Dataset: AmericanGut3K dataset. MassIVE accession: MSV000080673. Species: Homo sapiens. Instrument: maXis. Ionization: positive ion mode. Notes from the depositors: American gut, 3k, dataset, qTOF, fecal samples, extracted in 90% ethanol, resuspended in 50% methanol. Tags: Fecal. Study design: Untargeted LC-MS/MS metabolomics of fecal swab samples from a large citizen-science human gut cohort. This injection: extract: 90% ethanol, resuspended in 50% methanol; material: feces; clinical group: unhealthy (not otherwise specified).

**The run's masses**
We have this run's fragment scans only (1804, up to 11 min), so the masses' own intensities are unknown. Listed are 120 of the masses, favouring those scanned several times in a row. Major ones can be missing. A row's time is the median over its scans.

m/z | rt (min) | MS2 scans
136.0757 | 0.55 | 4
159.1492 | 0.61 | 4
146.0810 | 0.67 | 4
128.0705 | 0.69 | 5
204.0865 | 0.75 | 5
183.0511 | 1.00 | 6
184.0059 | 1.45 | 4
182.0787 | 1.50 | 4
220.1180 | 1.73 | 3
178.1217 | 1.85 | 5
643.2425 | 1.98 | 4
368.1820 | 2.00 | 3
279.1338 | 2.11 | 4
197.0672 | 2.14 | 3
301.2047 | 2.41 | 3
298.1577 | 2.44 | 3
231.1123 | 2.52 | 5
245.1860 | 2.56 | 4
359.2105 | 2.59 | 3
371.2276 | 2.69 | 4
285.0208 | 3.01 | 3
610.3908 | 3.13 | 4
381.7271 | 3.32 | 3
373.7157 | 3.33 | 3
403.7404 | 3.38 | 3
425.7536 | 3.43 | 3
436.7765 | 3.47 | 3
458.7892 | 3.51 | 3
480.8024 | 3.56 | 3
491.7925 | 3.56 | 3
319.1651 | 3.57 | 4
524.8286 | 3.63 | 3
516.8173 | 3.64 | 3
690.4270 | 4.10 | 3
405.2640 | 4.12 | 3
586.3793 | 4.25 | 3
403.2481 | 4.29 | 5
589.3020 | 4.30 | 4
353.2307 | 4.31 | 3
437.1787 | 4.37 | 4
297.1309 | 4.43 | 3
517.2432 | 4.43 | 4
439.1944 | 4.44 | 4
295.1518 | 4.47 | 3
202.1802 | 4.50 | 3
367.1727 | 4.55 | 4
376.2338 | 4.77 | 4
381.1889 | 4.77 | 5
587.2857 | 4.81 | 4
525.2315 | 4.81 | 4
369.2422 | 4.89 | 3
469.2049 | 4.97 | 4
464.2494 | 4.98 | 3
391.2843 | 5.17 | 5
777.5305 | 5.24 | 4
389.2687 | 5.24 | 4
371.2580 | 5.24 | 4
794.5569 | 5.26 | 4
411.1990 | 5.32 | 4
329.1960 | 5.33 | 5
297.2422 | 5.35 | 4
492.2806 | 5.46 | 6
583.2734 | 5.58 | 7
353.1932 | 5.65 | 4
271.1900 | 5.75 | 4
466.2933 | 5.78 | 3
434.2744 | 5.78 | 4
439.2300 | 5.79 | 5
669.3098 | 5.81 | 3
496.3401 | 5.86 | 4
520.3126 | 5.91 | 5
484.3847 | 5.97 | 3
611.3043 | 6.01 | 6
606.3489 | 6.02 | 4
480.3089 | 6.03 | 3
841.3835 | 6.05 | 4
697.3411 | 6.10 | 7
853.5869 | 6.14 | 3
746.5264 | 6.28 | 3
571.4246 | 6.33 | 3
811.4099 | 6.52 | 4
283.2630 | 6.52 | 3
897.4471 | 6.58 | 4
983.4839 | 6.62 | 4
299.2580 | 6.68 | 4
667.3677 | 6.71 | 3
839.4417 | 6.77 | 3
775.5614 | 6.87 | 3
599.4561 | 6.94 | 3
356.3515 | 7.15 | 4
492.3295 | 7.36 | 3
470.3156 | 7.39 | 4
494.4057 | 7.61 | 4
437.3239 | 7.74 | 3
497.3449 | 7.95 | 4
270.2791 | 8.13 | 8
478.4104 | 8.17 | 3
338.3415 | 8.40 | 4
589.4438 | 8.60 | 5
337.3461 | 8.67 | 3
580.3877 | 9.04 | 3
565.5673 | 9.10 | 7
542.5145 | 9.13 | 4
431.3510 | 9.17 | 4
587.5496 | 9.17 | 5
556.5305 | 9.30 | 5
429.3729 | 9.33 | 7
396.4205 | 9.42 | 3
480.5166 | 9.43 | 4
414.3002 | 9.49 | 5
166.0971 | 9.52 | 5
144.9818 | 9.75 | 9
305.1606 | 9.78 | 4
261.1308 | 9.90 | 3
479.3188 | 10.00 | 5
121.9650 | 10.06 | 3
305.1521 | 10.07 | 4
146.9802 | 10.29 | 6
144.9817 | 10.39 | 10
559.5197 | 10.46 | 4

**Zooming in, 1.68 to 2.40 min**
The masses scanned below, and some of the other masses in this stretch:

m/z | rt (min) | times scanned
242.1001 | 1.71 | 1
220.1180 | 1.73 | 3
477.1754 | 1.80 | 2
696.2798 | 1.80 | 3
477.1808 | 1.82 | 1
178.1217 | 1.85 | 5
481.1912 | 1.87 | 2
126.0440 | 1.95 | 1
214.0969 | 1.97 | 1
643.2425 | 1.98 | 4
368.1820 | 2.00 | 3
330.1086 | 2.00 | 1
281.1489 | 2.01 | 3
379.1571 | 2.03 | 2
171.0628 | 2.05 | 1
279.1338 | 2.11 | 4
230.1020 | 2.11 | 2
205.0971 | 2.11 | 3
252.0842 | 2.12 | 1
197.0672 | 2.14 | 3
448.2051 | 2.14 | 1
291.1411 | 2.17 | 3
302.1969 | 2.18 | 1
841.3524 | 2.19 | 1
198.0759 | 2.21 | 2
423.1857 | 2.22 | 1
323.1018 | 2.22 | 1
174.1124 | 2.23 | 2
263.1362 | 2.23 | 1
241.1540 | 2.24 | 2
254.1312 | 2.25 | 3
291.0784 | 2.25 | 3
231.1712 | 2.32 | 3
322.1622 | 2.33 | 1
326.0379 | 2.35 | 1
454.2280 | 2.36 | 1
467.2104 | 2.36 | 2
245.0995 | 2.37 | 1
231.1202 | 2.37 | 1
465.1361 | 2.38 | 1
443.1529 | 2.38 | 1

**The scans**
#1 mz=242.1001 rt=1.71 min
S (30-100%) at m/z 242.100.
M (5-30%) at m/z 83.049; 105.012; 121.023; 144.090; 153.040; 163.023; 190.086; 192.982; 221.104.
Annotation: The ion is C9H17NNaO5+. Another ion of the same compound would help confirm this.

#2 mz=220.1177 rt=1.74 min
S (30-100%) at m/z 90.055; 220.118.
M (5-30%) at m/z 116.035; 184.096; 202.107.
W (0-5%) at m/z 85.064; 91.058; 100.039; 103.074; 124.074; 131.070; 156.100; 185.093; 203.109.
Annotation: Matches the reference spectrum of pantothenic acid. Formula C9H17NO5, ion [M+H]+, structure CC(C)(CO)C(O)C(=O)NCCC(=O)O. Class: Organooxygen compounds.
Peaks: 85.064: C5H9O+ (C4H9NO4 lost); 90.055: C3H8NO2+ (C6H10O3 lost); 100.039: C4H6NO2+ (C5H12O3 lost); 131.070: C6H11O3+ (*C(=O)C(O)C(C)(C)CO); 184.096: C9H14NO3+ (2 H2O lost); 202.107: C9H16NO4+ (H2O lost); 220.118: C9H18NO5+ precursor

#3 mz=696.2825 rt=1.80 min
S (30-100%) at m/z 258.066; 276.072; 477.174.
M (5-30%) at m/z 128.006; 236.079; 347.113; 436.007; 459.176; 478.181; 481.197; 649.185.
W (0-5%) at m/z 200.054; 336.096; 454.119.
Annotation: Ion formula probably C30H46N7O8S2+. Another ion of the same compound would help confirm this.
Peaks: 200.054: C8H10NO5+; 478.181: C23H32N3O4S2+

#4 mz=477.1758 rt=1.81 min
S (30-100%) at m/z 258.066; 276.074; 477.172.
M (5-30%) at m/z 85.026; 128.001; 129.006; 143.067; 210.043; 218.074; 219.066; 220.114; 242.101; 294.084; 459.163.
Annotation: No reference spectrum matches. Candidate ion formulas, none certain: C23H24F3N4O4+, score 0.25. Mass differences fit H2O to 459.163.

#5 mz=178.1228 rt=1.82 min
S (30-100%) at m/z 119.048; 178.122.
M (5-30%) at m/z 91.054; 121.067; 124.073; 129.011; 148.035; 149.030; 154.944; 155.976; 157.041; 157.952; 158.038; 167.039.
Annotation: The ion is C11H16NO+.

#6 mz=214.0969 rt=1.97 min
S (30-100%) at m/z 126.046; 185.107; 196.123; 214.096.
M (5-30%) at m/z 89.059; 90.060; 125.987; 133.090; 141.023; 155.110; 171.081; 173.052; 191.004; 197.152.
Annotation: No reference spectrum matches. No formula scored well. By mass alone: 89.059 C4H9O2+.

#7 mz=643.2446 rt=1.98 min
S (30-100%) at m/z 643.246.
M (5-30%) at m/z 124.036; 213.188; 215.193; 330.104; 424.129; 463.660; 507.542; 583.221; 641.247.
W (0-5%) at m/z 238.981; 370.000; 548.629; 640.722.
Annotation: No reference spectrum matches. No formula scored well. Mass differences fit C2H4O2 to 583.221.

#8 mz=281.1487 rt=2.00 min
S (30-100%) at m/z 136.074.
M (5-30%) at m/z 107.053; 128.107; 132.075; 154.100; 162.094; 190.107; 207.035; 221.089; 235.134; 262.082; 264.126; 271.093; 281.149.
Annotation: Likely formula C14H20N2O4 ([M+H]+, ion C14H21N2O4+). Likely class: Carboxylic acids and derivatives.
Peaks: 128.107: C7H14NO+ (C7H7NO3 lost); 136.074: C8H10NO+ (C6H11NO3 lost); 190.107: C8H16NO4+ (C6H5N lost); 281.149: C14H21N2O4+ precursor
Candidates for C14H20N2O4 [M+H]+, with the chance of each: Tyrosyl-Valine, CC(C)C(NC(=O)C(N)Cc1ccc(O)cc1)C(=O)O (0.14); CCCC(NC(=O)C(N)Cc1ccc(O)cc1)C(=O)O (in silico) (0.04); CC(NC(=O)C(N)Cc1ccc(O)cc1)C(C)C(=O)O (0.04); not listed (0.78)

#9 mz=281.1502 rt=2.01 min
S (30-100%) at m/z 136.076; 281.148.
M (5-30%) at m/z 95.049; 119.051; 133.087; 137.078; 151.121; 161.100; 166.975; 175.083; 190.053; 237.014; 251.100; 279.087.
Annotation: Likely formula C14H20N2O4 ([M+H]+, ion C14H21N2O4+). Likely class: Carboxylic acids and derivatives.
Peaks: 95.049: C6H7O+ (C8H14N2O3 lost); 136.076: C8H10NO+ (C6H11NO3 lost); 281.148: C14H21N2O4+ precursor

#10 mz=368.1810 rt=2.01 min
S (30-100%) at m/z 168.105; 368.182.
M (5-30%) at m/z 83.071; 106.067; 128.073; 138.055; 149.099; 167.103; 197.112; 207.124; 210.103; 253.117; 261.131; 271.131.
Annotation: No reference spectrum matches. No formula scored well.

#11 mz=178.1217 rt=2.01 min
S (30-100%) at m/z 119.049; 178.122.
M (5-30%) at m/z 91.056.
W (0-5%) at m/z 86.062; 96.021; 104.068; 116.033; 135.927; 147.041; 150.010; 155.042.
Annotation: Ion formula probably C11H16NO+.
Peaks: 119.049: C8H7O+ (C3H9N lost); 178.122: C11H16NO+ precursor

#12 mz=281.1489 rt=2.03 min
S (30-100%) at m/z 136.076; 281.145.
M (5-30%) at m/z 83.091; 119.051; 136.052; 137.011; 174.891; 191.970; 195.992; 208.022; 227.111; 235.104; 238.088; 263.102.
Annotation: Tentatively Tyrosyl-Valine, CC(C)C(NC(=O)C(N)Cc1ccc(O)cc1)C(=O)O or a related isomer (C14H20N2O4, [M+H]+). Likely class: Carboxylic acids and derivatives.
Peaks: 136.052: C8H8O2+•; 136.076: C8H10NO+ (C6H11NO3 lost)

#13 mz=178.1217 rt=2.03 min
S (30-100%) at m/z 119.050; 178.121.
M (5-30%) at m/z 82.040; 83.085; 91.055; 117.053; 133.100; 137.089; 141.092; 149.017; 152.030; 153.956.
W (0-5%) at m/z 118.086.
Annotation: Ion formula probably C11H16NO+.
Peaks: 83.085: C6H11+ (C5H5NO lost); 91.055: C7H7+ (C4H9NO lost); 119.050: C8H7O+ (C3H9N lost); 178.121: C11H16NO+ precursor

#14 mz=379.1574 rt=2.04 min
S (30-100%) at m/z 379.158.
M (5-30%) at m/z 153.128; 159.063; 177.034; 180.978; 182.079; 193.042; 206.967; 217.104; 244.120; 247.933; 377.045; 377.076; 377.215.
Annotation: Ion formula probably C15H24N4NaO6+. Another ion of the same compound would help confirm this.

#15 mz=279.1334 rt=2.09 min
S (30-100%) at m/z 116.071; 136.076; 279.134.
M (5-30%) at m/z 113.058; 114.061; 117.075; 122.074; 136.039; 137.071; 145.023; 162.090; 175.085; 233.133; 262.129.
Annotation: Tentatively tyrosyl-proline, NC(Cc1ccc(O)cc1)C(=O)N1CCCC1C(=O)O or a related isomer (C14H18N2O4, [M+H]+). Likely class: Carboxylic acids and derivatives.
Peaks: 116.071: C5H10NO2+ (C9H9NO2 lost); 136.039: C7H6NO2+ (C7H13NO2 lost); 136.076: C8H10NO+ (C6H9NO3 lost); 137.071: C7H9N2O+ (C7H10O3 lost); 162.090: C10H12NO+ (C4H7NO3 lost); 175.085: C10H11N2O+ (C4H8O3 lost); 279.134: C14H19N2O4+ precursor
Candidates for C14H18N2O4 [M+H]+, with the chance of each: tyrosyl-proline, NC(Cc1ccc(O)cc1)C(=O)N1CCCC1C(=O)O (0.43); not listed (0.57)

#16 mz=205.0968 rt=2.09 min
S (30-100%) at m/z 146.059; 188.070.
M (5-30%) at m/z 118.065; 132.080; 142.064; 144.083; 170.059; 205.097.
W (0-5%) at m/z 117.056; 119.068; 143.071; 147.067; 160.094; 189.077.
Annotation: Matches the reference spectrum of Tryptophan. Formula C11H12N2O2, ion [M+H]+, structure NC(Cc1c[nH]c2ccccc12)C(=O)O. The isomer O=C(O)CNCc1c[nH]c2ccccc12 fits about as well. (Indoles and derivatives).
Peaks: 118.065: C8H8N+ (C3H5NO2 lost); 132.080: C9H10N+ (C2H3NO2 lost); 142.064: C10H8N+ (CH5NO2 lost); 146.059: C9H8NO+ (C2H5NO lost); 170.059: C11H8NO+ (H2O + NH3 lost); 188.070: C11H10NO2+ (NH3 lost); 205.097: C11H13N2O2+ precursor

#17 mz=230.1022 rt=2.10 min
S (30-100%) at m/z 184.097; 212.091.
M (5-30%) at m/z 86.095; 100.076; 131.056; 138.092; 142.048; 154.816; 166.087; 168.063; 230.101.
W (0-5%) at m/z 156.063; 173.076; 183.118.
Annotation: Likely formula C10H15NO5 ([M+H]+, ion C10H16NO5+). Likely class: Carboxylic acids and derivatives. This scan alone may not settle the call.
Peaks: 100.076: C5H10NO+ (C5H6O4 lost); 184.097: C9H14NO3+ (CH2O2 lost); 212.091: C10H14NO4+ (H2O lost); 230.101: C10H16NO5+ precursor
Candidates for C10H15NO5 [M+H]+, with the chance of each: 2-(2-oxopiperidin-1-yl)pentanedioic acid, O=C(O)CCC(C(=O)O)N1CCCCC1=O (0.40); CC(C)C(C(=O)O)N1C(=O)CCC1C(=O)O (in silico) (0.08); not listed (0.52)

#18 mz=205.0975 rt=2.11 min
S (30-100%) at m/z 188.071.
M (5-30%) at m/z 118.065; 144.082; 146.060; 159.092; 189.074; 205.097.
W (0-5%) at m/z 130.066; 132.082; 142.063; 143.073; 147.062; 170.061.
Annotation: Level 2: Tryptophan | C11H12N2O2 | [M+H]+ | O=C(O)C(N)Cc1c[nH]c2ccccc12 Ambiguous: O=C(O)CNCc1c[nH]c2ccccc12 fits too. (Indoles and derivatives).
Peaks: 118.065: C8H8N+ (C3H5NO2 lost); 146.060: C9H8NO+ (C2H5NO lost); 159.092: C10H11N2+ (CH2O2 lost); 188.071: C11H10NO2+ (NH3 lost); 205.097: C11H13N2O2+ precursor

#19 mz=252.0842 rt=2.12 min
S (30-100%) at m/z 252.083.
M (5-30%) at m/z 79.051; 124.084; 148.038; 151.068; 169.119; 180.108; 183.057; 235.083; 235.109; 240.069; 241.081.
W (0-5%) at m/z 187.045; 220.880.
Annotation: Elutes with scan 17, and together they fit one molecule, C10H15NO5, as [M+H]+ there and [M+Na]+ here. So this ion is probably C10H15NNaO5+.

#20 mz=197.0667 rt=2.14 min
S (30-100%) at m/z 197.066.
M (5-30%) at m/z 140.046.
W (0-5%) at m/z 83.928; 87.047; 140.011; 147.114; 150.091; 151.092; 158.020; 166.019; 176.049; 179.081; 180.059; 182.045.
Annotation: Tentatively 1,7-dimethyluric acid, Cn1c(=O)[nH]c2[nH]c(=O)n(C)c2c1=O or a related isomer (C7H8N4O3, [M+H]+). Likely class: Imidazopyrimidines.
Peaks: 140.046: C5H6N3O2+ (C2H3NO lost); 197.066: C7H9N4O3+ precursor
Candidates for C7H8N4O3 [M+H]+, with the chance of each: 1,7-dimethyluric acid, Cn1c(=O)[nH]c2[nH]c(=O)n(C)c2c1=O (0.39); 1,9-dimethyluric acid, Cn1c(=O)[nH]c2c([nH]c(=O)n2C)c1=O (0.17); not listed (0.44)

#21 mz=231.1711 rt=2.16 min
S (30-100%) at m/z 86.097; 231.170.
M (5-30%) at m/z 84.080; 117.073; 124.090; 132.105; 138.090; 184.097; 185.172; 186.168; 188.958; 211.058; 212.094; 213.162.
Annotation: Ion formula probably C11H23N2O3+.

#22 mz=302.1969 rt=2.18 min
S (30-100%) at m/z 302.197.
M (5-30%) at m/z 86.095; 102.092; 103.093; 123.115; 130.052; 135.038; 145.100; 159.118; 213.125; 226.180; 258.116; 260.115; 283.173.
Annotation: Ion formula probably C15H28NO5+. This scan alone may not settle the call.

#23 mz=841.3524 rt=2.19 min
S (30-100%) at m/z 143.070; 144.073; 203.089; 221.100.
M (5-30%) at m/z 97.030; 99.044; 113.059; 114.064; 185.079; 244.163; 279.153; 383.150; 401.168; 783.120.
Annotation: Ion formula probably C33H61O24+. This scan alone may not settle the call.

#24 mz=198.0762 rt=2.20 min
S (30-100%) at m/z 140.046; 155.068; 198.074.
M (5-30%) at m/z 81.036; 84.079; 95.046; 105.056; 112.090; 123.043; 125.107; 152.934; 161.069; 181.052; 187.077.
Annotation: The ion is C9H12NO4+.
Peaks: 123.043: C7H7O2+ (C2H5NO2 lost); 140.046: C7H8O3+•; 198.074: C9H12NO4+ precursor

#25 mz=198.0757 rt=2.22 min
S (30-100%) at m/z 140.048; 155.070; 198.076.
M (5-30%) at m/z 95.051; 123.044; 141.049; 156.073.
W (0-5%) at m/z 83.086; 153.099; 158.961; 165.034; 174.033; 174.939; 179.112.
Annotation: The ion is C9H12NO4+. Likely class: Benzene and substituted derivatives.
Peaks: 83.086: C6H11+ (C3HNO4 lost); 123.044: C7H7O2+ (C2H5NO2 lost); 155.070: C8H11O3+ (HNCO lost); 198.076: C9H12NO4+ precursor

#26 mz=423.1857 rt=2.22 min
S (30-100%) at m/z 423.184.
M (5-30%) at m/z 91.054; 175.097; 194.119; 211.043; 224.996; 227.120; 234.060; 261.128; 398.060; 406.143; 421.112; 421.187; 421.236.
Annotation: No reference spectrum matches. No formula scored well. By mass alone: 91.054 C7H7+.

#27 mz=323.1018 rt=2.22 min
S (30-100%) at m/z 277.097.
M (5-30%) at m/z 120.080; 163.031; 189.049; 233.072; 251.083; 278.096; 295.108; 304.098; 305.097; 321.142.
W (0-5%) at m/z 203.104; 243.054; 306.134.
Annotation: Ion formula probably C18H15N2O4+.
Peaks: 120.080: C8H10N+; 277.097: C17H13N2O2+ (CH2O2 lost); 295.108: C17H15N2O3+ (CO lost)

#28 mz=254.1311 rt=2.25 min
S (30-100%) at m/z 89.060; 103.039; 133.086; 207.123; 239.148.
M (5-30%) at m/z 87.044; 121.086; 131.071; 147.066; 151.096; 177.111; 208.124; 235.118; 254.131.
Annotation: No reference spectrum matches. No formula scored well.

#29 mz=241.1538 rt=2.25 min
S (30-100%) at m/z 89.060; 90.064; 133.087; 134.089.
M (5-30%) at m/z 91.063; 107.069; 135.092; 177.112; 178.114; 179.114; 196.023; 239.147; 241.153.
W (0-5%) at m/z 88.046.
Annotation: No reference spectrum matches. No formula scored well. By mass alone: 107.069 C4H11O3+, 89.060 C4H9O2+.

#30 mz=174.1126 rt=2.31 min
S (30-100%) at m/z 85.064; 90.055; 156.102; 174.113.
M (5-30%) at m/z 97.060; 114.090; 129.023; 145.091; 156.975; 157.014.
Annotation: Likely formula C8H15NO3 ([M+H]+, ion C8H16NO3+).
Peaks: 85.064: C5H9O+ (C3H7NO2 lost); 90.055: C3H8NO2+ (C5H8O lost); 156.102: C8H14NO2+ (H2O lost); 174.113: C8H16NO3+ precursor

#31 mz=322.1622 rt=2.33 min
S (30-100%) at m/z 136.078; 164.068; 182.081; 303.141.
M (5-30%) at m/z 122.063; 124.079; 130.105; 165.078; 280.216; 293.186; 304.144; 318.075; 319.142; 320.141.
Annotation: Ion formula probably C15H25NNaO5+. Another ion of the same compound would help confirm this.

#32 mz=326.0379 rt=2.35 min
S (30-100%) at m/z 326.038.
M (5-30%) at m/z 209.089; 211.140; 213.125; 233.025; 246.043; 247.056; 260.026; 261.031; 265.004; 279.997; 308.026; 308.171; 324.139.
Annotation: Likely Urothion, CSc1c(C(O)CO)sc2nc3nc(N)[nH]c(=O)c3nc12 (C11H11N5O3S2, [M+H]+).

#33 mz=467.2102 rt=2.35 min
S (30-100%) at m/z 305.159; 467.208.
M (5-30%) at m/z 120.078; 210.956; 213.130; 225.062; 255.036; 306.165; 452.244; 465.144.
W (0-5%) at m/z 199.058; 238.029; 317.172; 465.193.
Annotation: Ion formula probably C18H36NaO12+. This scan alone may not settle the call.

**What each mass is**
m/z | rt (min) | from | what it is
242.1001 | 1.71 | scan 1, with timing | probably [M+Na]+ of the molecule that gives 220.1180 (putatively pantothenic acid)
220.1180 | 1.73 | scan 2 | putatively pantothenic acid, C9H17NO5 [M+H]+
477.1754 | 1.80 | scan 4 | unknown
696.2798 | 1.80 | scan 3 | tentatively C30H46N7O8S2+
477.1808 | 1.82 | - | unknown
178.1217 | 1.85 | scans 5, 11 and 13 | probably C11H16NO+
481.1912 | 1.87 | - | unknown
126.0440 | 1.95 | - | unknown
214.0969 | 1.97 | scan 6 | unknown
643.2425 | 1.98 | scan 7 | unknown
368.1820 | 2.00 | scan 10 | unknown
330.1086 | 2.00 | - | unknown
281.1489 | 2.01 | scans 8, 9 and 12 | tentatively Tyrosyl-Valine or an isomer, C14H20N2O4 [M+H]+
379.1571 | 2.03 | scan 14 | tentatively C15H24N4NaO6+
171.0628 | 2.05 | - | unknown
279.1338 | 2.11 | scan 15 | tentatively tyrosyl-proline or an isomer, C14H18N2O4 [M+H]+
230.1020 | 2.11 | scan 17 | probably C10H15NO5 [M+H]+
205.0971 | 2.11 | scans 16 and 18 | putatively Tryptophan or an isomer, C11H12N2O2 [M+H]+
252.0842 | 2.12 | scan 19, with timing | probably [M+Na]+ of the molecule that gives 230.1020 (C10H15NO5)
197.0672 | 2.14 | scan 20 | tentatively 1,7-dimethyluric acid or an isomer, C7H8N4O3 [M+H]+
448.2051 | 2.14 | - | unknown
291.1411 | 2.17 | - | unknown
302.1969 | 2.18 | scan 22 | tentatively C15H28NO5+
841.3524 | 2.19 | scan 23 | tentatively C33H61O24+
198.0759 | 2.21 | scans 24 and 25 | C9H12NO4+
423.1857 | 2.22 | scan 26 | unknown
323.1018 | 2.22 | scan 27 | tentatively C18H15N2O4+
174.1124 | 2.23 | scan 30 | probably C8H15NO3 [M+H]+
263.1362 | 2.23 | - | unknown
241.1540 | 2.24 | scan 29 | unknown
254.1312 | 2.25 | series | likely an ethoxylated polymer, in a series with steps of C2H4O
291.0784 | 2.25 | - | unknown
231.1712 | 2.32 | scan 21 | tentatively C11H23N2O3+
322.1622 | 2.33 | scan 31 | tentatively C15H25NNaO5+
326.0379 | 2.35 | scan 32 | likely Urothion, C11H11N5O3S2 [M+H]+
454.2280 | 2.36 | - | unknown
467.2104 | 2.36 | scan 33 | tentatively C18H36NaO12+
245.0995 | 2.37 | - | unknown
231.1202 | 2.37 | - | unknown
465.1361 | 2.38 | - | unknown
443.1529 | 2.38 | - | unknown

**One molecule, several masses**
- At 1.73 min, 2 masses probably come from one molecule, putatively pantothenic acid (C9H17NO5): 220.1180 [M+H]+ and 242.1001 [M+Na]+.
- At 2.11 min, 2 masses probably come from one molecule, C10H15NO5: 230.1020 [M+H]+ and 252.0842 [M+Na]+.